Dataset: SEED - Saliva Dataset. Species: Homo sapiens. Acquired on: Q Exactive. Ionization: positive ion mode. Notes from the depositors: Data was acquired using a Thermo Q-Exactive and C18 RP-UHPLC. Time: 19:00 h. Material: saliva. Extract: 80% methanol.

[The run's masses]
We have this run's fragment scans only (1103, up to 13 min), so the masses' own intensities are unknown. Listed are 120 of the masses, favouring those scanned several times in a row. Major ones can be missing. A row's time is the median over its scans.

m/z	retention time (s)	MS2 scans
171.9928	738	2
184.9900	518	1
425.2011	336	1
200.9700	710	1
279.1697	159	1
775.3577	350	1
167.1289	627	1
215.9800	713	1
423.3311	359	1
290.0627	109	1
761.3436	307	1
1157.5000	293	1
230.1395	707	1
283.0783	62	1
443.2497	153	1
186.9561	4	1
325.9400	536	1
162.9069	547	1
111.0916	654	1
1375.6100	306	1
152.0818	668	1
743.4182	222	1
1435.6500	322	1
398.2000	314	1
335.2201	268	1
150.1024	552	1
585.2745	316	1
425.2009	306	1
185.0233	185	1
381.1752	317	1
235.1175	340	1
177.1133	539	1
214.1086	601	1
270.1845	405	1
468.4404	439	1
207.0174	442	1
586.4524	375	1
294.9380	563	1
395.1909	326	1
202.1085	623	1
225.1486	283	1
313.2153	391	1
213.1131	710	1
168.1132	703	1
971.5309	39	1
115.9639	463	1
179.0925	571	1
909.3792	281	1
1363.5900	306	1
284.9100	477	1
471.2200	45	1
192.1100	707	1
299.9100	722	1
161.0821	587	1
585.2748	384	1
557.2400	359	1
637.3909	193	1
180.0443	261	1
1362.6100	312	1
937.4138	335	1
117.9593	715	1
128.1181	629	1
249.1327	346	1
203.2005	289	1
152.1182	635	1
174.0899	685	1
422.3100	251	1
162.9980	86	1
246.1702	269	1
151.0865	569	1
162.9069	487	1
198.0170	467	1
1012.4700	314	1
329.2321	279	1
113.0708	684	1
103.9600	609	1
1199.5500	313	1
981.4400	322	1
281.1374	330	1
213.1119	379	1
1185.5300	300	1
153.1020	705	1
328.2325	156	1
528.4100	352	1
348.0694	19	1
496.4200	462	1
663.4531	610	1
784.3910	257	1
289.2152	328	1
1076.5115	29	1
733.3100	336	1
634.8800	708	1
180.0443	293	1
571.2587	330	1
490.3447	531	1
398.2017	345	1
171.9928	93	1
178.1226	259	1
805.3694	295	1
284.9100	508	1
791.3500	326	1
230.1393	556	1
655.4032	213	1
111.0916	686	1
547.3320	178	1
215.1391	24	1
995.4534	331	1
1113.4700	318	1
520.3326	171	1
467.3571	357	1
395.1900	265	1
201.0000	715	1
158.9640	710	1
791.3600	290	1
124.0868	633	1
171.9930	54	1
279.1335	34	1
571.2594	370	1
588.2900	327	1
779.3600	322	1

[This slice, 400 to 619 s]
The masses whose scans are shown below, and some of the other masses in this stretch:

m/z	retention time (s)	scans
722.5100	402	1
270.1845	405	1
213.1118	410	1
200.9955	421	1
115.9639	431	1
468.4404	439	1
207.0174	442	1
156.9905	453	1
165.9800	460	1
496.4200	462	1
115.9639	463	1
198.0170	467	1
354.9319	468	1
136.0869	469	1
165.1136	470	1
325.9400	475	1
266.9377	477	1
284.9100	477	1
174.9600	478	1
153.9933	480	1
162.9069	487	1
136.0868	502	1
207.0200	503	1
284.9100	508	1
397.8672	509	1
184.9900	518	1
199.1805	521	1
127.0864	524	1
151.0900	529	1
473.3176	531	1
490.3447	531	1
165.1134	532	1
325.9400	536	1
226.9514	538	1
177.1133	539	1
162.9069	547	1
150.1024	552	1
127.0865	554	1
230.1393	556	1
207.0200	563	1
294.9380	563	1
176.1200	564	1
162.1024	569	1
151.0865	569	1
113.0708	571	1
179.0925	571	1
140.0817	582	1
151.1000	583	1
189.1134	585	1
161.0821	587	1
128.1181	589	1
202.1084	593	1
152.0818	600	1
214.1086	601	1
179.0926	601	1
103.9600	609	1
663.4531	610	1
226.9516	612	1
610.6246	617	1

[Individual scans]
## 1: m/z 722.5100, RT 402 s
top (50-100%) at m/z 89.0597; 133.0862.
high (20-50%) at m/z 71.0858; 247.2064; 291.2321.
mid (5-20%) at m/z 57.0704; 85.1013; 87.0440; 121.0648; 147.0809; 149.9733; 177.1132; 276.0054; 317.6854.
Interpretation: [M+NH4]+ of C37H68O12; a weak lead is CCCCCCCCCc1ccc(OCCOCCOCCOCCOCCOCCOCCOCCOCCOCCOCCO)cc1 or something close to it. Class: Phenol ethers.
Peak formulas, by exact mass:
- 291.2321: C19H31O2+
- 247.2064: C17H27O+
- 177.1132: C8H17O4+
- 147.0809: C10H11O+
- 133.0862: C6H13O3+
- 121.0648: C8H9O+
- 89.0597: C4H9O2+
- 87.0440: C4H7O2+
- 85.1013: C6H13+
- 71.0858: C5H11+
- 57.0704: C4H9+
Ranked candidates for C37H68O12 [M+NH4]+:
- CCCCCCCCCc1ccc(OCCOCCOCCOCCOCCOCCOCCOCCOCCOCCOCCO)cc1 (37%)
- CCCCCCC(C)(C)c1ccc(OCCOCCOCCOCCOCCOCCOCCOCCOCCOCCOCCO)cc1 (11%)
- CCC(C)CCC(CC)c1ccc(OCCOCCOCCOCCOCCOCCOCCOCCOCCOCCOCCO)cc1 (6%)
- something else (46%)

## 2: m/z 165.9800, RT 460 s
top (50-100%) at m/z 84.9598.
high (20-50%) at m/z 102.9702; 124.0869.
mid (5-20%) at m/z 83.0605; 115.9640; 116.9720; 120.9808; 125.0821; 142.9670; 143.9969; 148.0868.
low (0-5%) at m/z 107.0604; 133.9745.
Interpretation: Likely inorganic or metal-containing ion.

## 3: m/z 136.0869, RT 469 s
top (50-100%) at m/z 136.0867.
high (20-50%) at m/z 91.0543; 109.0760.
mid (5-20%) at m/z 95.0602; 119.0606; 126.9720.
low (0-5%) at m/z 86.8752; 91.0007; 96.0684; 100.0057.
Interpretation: The ion is C7H10N3+.
Peak formulas, by exact mass:
- 136.0867: C7H10N3+ (precursor)
- 119.0606: C7H7N2+ (NH3 lost)
- 109.0760: C6H9N2+ (HCN lost)
- 95.0602: C5H7N2+ (C2H3N lost)

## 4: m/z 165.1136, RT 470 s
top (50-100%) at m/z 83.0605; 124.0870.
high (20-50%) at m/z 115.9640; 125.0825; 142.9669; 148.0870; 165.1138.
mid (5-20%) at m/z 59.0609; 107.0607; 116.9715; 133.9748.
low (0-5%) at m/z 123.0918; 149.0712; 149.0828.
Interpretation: The ion is C8H13N4+.
Peak formulas, by exact mass:
- 165.1138: C8H13N4+ (precursor)
- 148.0870: C8H10N3+ (NH3 lost)
- 125.0825: C5H9N4+ (C3H4 lost)
- 124.0870: C6H10N3+ (C2H3N lost)
- 123.0918: C7H11N2+ (CH2N2 lost)
- 107.0607: C6H7N2+ (C2H6N2 lost)
- 83.0605: C4H7N2+ (C4H6N2 lost)
- 59.0609: C2H7N2+ (C6H6N2 lost)

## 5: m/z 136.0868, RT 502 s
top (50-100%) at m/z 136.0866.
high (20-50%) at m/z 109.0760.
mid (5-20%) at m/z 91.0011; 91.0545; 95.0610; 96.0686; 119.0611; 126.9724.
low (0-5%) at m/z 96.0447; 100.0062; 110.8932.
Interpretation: The ion is C7H10N3+.
Peak formulas, by exact mass:
- 136.0866: C7H10N3+ (precursor)
- 119.0611: C7H7N2+ (NH3 lost)
- 109.0760: C6H9N2+ (HCN lost)
- 95.0610: C5H7N2+ (C2H3N lost)

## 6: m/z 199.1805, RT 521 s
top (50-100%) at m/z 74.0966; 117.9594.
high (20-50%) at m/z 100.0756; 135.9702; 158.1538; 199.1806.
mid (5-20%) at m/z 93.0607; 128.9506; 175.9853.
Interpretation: The ion is C11H23N2O+. Class: Organic carbonic acids and derivatives.
Peak formulas, by exact mass:
- 199.1806: C11H23N2O+ (precursor)
- 158.1538: C9H20NO+ (C2H3N lost)
- 100.0756: C5H10NO+ (C6H13N lost)
- 74.0966: C4H12N+ (C7H11NO lost)

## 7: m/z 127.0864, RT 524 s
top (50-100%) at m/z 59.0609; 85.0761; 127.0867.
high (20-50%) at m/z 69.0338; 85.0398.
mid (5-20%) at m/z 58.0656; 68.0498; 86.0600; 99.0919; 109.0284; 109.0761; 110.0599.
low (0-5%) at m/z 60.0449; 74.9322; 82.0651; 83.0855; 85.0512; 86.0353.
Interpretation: Likely formula C6H10N2O ([M+H]+, ion C6H11N2O+).
Peak formulas, by exact mass:
- 127.0867: C6H11N2O+ (precursor)
- 110.0599: C6H8NO+ (NH3 lost)
- 109.0761: C6H9N2+ (H2O lost)
- 99.0919: C5H11N2+ (CO lost)
- 86.0600: C4H8NO+ (C2H3N lost)
- 85.0761: C4H9N2+ (C2H2O lost)
- 85.0398: C3H5N2O+ (C3H6 lost)
- 82.0651: C5H8N+ (CH3NO lost)
- 69.0338: C4H5O+ (C2H6N2 lost)
- 68.0498: C4H6N+ (C2H5NO lost)
- 60.0449: C2H6NO+ (C4H5N lost)
- 59.0609: C2H7N2+ (C4H4O lost)
- 58.0656: C3H8N+ (C3H3NO lost)
Ranked candidates for C6H10N2O [M+H]+:
- 2,4-dimethyl-4,5-dihydro-1H-pyrimidin-6-one, CC1=NC(C)CC(=O)N1 (45%)
- 2-methyl-1,4,5,6-tetrahydro-1,3-diazepin-7-one, CC1=NCCCC(=O)N1 (6%)
- something else (49%)

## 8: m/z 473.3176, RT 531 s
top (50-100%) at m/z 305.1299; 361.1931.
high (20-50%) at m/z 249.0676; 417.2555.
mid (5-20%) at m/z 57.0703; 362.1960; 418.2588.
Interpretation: Likely formula C29H45O3P ([M+H]+, ion C29H46O3P+). Class: Benzene and substituted derivatives.
Peak formulas, by exact mass:
- 417.2555: C25H38O3P+ (C4H8 lost)
- 361.1931: C21H30O3P+ (C8H16 lost)
- 305.1299: C17H22O3P+ (C12H24 lost)
- 249.0676: C13H14O3P+
- 57.0703: C4H9+
Ranked candidates for C29H45O3P [M+H]+:
- CC(C)(C)c1ccc(OP(C)(=O)Oc2ccc(C(C)(C)C)cc2C(C)(C)C)c(C(C)(C)C)c1 (25%)
- bis(2,4-ditert-butylphenyl) methyl phosphite, COP(Oc1ccc(C(C)(C)C)cc1C(C)(C)C)Oc1ccc(C(C)(C)C)cc1C(C)(C)C (14%)
- Cc1cc(C(C)(C)C)c(OP(O)Oc2ccc(C(C)(C)C)cc2C(C)(C)C)c(C(C)(C)C)c1 (11%)
- something else (50%)

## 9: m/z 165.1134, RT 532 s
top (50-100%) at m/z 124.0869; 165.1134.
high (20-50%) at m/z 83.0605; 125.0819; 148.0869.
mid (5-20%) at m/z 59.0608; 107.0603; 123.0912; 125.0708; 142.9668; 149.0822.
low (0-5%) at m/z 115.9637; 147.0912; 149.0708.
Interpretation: The ion is C8H13N4+.
Peak formulas, by exact mass:
- 165.1134: C8H13N4+ (precursor)
- 149.0822: C7H9N4+ (CH4 lost)
- 148.0869: C8H10N3+ (NH3 lost)
- 125.0819: C5H9N4+ (C3H4 lost)
- 124.0869: C6H10N3+ (C2H3N lost)
- 123.0912: C7H11N2+ (CH2N2 lost)
- 107.0603: C6H7N2+ (C2H6N2 lost)
- 83.0605: C4H7N2+ (C4H6N2 lost)
- 59.0608: C2H7N2+ (C6H6N2 lost)

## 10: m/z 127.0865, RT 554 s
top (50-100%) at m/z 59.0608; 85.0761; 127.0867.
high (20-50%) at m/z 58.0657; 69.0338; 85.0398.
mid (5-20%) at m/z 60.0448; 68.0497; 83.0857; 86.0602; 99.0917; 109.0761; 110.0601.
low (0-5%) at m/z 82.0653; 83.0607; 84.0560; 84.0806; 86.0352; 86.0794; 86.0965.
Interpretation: Likely formula C6H10N2O ([M+H]+, ion C6H11N2O+).
Peak formulas, by exact mass:
- 127.0867: C6H11N2O+ (precursor)
- 110.0601: C6H8NO+ (NH3 lost)
- 109.0761: C6H9N2+ (H2O lost)
- 99.0917: C5H11N2+ (CO lost)
- 86.0602: C4H8NO+ (C2H3N lost)
- 85.0761: C4H9N2+ (C2H2O lost)
- 85.0398: C3H5N2O+ (C3H6 lost)
- 82.0653: C5H8N+ (CH3NO lost)
- 69.0338: C4H5O+ (C2H6N2 lost)
- 68.0497: C4H6N+ (C2H5NO lost)
- 60.0448: C2H6NO+ (C4H5N lost)
- 59.0608: C2H7N2+ (C4H4O lost)
- 58.0657: C3H8N+ (C3H3NO lost)
Ranked candidates for C6H10N2O [M+H]+:
- 2,4-dimethyl-4,5-dihydro-1H-pyrimidin-6-one, CC1=NC(C)CC(=O)N1 (45%)
- 2-methyl-1,4,5,6-tetrahydro-1,3-diazepin-7-one, CC1=NCCCC(=O)N1 (6%)
- something else (49%)

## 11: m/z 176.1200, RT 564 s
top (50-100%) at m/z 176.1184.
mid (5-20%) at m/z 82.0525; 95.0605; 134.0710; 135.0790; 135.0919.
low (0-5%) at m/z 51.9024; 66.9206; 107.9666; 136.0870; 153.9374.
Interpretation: The ion is C10H14N3+.
Peak formulas, by exact mass:
- 176.1184: C10H14N3+ (precursor)
- 136.0870: C7H10N3+ (C3H4 lost)
- 135.0919: C8H11N2+ (C2H3N lost)
- 135.0790: C7H9N3+•
- 134.0710: C7H8N3+ (C3H6 lost)
- 95.0605: C5H7N2+ (C5H7N lost)

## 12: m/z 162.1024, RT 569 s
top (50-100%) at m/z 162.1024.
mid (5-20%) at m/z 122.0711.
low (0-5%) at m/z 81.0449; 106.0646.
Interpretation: Likely formula C9H11N3 ([M+H]+, ion C9H12N3+).
Peak formulas, by exact mass:
- 162.1024: C9H12N3+ (precursor)
- 122.0711: C6H8N3+ (C3H4 lost)
- 106.0646: C7H8N+ (C2H4N2 lost)
- 81.0449: C4H5N2+ (C5H7N lost)
Ranked candidates for C9H11N3 [M+H]+:
- 6-prop-1-en-2-yl-5,7-dihydropyrrolo[3,4-b]pyrazine, C=C(C)N1Cc2nccnc2C1 (28%)
- N-(pyrimidin-2-ylmethyl)but-3-yn-1-amine, C#CCCNCc1ncccn1 (4%)
- something else (68%)

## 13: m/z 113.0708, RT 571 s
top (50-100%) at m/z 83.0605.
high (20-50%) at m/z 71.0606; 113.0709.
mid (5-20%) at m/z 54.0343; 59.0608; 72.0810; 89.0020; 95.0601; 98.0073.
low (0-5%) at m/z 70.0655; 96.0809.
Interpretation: The ion is C5H9N2O+.
Peak formulas, by exact mass:
- 113.0709: C5H9N2O+ (precursor)
- 95.0601: C5H7N2+ (H2O lost)
- 83.0605: C4H7N2+ (CH2O lost)
- 71.0606: C3H7N2+ (C2H2O lost)
- 59.0608: C2H7N2+ (C3H2O lost)
- 54.0343: C3H4N+ (C2H5NO lost)
Ranked candidates for C5H8N2O [M+H]+:
- 2H-pyrimidin-1-ylmethanol, OCN1C=CC=NC1 (23%)
- N#CCCN1COC1 (in silico) (3%)
- something else (74%)

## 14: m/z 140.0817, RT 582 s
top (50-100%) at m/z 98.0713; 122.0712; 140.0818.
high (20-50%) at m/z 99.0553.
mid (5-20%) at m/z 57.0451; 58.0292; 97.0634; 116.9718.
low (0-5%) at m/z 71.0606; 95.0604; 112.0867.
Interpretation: The ion is C6H10N3O+.
Peak formulas, by exact mass:
- 140.0818: C6H10N3O+ (precursor)
- 122.0712: C6H8N3+ (H2O lost)
- 99.0553: C4H7N2O+ (C2H3N lost)
- 98.0713: C4H8N3+ (C2H2O lost)
- 58.0292: C2H4NO+ (C4H6N2 lost)
- 57.0451: C2H5N2+ (C4H5NO lost)

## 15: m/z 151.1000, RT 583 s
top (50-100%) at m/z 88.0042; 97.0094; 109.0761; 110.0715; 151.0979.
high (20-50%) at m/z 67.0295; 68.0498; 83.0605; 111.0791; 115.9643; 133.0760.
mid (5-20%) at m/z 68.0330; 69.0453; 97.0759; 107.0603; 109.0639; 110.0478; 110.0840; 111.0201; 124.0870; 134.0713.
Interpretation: The ion is C7H11N4+.
Peak formulas, by exact mass:
- 151.0979: C7H11N4+ (precursor)
- 134.0713: C7H8N3+ (NH3 lost)
- 124.0870: C6H10N3+ (HCN lost)
- 110.0715: C5H8N3+ (C2H3N lost)
- 109.0761: C6H9N2+ (CH2N2 lost)
- 109.0639: C5H7N3+•
- 107.0603: C6H7N2+ (CH4N2 lost)
- 97.0759: C5H9N2+ (C2H2N2 lost)
- 83.0605: C4H7N2+ (C3H4N2 lost)
- 69.0453: C3H5N2+ (C4H6N2 lost)
- 68.0498: C4H6N+ (C3H5N3 lost)
- 67.0295: C3H3N2+ (C4H8N2 lost)

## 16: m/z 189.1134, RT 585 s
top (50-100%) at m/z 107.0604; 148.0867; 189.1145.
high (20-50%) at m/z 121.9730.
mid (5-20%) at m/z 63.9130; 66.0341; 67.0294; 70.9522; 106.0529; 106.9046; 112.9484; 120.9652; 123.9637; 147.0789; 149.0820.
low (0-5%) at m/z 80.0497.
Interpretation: The ion is C10H13N4+.
Peak formulas, by exact mass:
- 189.1145: C10H13N4+ (precursor)
- 149.0820: C7H9N4+ (C3H4 lost)
- 148.0867: C8H10N3+ (C2H3N lost)
- 107.0604: C6H7N2+ (C4H6N2 lost)
- 80.0497: C5H6N+ (C5H7N3 lost)
- 67.0294: C3H3N2+ (C7H10N2 lost)
- 66.0341: C4H4N+ (C6H9N3 lost)

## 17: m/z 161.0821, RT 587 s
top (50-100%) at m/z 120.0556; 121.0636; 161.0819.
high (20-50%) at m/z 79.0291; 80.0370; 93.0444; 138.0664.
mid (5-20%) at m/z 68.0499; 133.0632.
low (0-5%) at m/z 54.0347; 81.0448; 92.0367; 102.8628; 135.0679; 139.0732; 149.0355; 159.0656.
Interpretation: The ion is C8H9N4+.
Peak formulas, by exact mass:
- 161.0819: C8H9N4+ (precursor)
- 121.0636: C6H7N3+•
- 120.0556: C6H6N3+ (C2H3N lost)
- 93.0444: C5H5N2+ (C3H4N2 lost)
- 80.0370: C4H4N2+•
- 79.0291: C4H3N2+ (C4H6N2 lost)
- 68.0499: C4H6N+ (C4H3N3 lost)

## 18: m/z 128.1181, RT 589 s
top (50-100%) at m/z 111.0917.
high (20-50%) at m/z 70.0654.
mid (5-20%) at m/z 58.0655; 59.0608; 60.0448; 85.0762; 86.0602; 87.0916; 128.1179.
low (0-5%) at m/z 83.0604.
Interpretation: The ion is C6H14N3+.
Peak formulas, by exact mass:
- 128.1179: C6H14N3+ (precursor)
- 111.0917: C6H11N2+ (NH3 lost)
- 87.0916: C4H11N2+ (C2H3N lost)
- 85.0762: C4H9N2+ (C2H5N lost)
- 70.0654: C4H8N+ (C2H6N2 lost)
- 59.0608: C2H7N2+ (C4H7N lost)
- 58.0655: C3H8N+ (C3H6N2 lost)
Ranked candidates for C6H13N3 [M+H]+:
- 2-(2-methyl-4,5-dihydroimidazol-1-yl)ethanamine, CC1=NCCN1CCN (10%)
- something else (90%)

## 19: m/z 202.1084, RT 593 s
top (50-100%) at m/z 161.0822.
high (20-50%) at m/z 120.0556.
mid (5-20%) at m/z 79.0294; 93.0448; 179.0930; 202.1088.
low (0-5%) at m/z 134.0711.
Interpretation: The ion is C10H12N5+.
Peak formulas, by exact mass:
- 202.1088: C10H12N5+ (precursor)
- 161.0822: C8H9N4+ (C2H3N lost)
- 120.0556: C6H6N3+ (C4H6N2 lost)
- 93.0448: C5H5N2+ (C5H7N3 lost)
- 79.0294: C4H3N2+ (C6H9N3 lost)

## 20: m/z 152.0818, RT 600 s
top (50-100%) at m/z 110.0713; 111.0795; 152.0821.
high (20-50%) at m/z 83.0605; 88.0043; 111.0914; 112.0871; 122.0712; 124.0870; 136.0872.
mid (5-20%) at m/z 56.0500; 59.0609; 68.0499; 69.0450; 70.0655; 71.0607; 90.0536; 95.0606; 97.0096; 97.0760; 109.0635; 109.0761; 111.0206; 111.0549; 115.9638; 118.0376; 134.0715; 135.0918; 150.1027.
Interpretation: The ion is C7H10N3O+.
Peak formulas, by exact mass:
- 152.0821: C7H10N3O+ (precursor)
- 134.0715: C7H8N3+ (H2O lost)
- 124.0870: C6H10N3+ (CO lost)
- 122.0712: C6H8N3+ (CH2O lost)
- 111.0549: C5H7N2O+ (C2H3N lost)
- 110.0713: C5H8N3+ (C2H2O lost)
- 109.0761: C6H9N2+ (HNCO lost)
- 97.0760: C5H9N2+ (C2HNO lost)
- 95.0606: C5H7N2+ (C2H3NO lost)
- 83.0605: C4H7N2+ (C3H3NO lost)
- 71.0607: C3H7N2+ (C4H3NO lost)
- 70.0655: C4H8N+ (C3H2N2O lost)
- 69.0450: C3H5N2+ (C4H5NO lost)
- 68.0499: C4H6N+ (C3H4N2O lost)
- 59.0609: C2H7N2+ (C5H3NO lost)
- 56.0500: C3H6N+ (C4H4N2O lost)

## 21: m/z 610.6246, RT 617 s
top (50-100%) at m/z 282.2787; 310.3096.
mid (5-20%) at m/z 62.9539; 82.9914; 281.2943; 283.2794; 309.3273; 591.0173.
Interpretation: Tentative formulas, best first: C38H80N3O2+ 0.73. If right, neutral C38H79N3O2, [M+H]+. Under C38H80N3O2+: assigned product ions: 310.3096 C20H40NO+, 309.3273 C20H41N2+, 282.2787 C18H36NO+, 281.2943 C18H37N2+.

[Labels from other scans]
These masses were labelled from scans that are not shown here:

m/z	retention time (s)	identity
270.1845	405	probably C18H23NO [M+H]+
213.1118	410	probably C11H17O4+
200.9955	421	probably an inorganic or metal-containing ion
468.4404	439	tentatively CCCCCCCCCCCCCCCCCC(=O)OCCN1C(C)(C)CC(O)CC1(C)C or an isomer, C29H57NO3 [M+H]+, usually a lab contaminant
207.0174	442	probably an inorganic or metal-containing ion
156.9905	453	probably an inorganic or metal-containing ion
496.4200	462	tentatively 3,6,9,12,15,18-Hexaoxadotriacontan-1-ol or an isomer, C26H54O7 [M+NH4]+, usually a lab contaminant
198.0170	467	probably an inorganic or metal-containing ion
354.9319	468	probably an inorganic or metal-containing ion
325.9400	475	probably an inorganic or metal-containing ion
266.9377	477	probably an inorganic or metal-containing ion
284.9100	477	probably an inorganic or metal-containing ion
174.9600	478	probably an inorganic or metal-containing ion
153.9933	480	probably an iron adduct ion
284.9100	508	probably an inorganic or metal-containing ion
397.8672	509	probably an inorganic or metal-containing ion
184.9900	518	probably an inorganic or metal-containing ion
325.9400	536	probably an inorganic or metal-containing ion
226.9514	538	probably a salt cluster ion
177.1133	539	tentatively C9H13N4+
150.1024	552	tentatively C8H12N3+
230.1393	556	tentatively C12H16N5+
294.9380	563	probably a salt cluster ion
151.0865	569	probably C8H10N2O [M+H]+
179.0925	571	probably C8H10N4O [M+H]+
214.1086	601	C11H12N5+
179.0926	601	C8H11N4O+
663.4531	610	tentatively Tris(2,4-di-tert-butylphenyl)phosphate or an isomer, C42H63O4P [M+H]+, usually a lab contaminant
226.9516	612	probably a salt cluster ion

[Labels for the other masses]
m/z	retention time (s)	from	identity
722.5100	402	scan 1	tentatively CCCCCCCCCc1ccc(OCCOCCOCCOCCOCCOCCOCCOCCOCCOCCOCCO)cc1 or an isomer, C37H68O12 [M+NH4]+, usually a lab contaminant
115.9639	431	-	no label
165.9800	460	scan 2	probably an inorganic or metal-containing ion
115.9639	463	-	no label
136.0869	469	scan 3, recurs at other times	C7H10N3+ (perhaps background, or a peak's tail)
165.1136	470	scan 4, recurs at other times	C8H13N4+ (perhaps background, or a peak's tail)
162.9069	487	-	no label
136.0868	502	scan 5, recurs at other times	C7H10N3+ (perhaps background, or a peak's tail)
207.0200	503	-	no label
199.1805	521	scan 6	C11H23N2O+
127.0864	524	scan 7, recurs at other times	probably C6H10N2O [M+H]+ (perhaps background, or a peak's tail)
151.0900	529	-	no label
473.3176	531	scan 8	probably C29H45O3P [M+H]+
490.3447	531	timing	probably [M+NH4]+ of the molecule that gives 473.3176 (C29H45O3P)
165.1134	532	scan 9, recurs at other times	C8H13N4+ (perhaps background, or a peak's tail)
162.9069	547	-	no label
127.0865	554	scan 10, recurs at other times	probably C6H10N2O [M+H]+ (perhaps background, or a peak's tail)
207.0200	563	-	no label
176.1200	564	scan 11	C10H14N3+
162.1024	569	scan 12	probably C9H11N3 [M+H]+
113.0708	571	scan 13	C5H9N2O+
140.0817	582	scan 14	C6H10N3O+
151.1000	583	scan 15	C7H11N4+
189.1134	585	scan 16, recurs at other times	C10H13N4+ (perhaps background, or a peak's tail)
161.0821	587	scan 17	C8H9N4+
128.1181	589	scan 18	C6H14N3+
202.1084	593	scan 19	C10H12N5+
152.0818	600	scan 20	C7H10N3O+
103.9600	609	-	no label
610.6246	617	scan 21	no label

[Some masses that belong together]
- At 531 s, 2 masses probably come from one molecule, C29H45O3P: 473.3176 [M+H]+ and 490.3447 [M+NH4]+.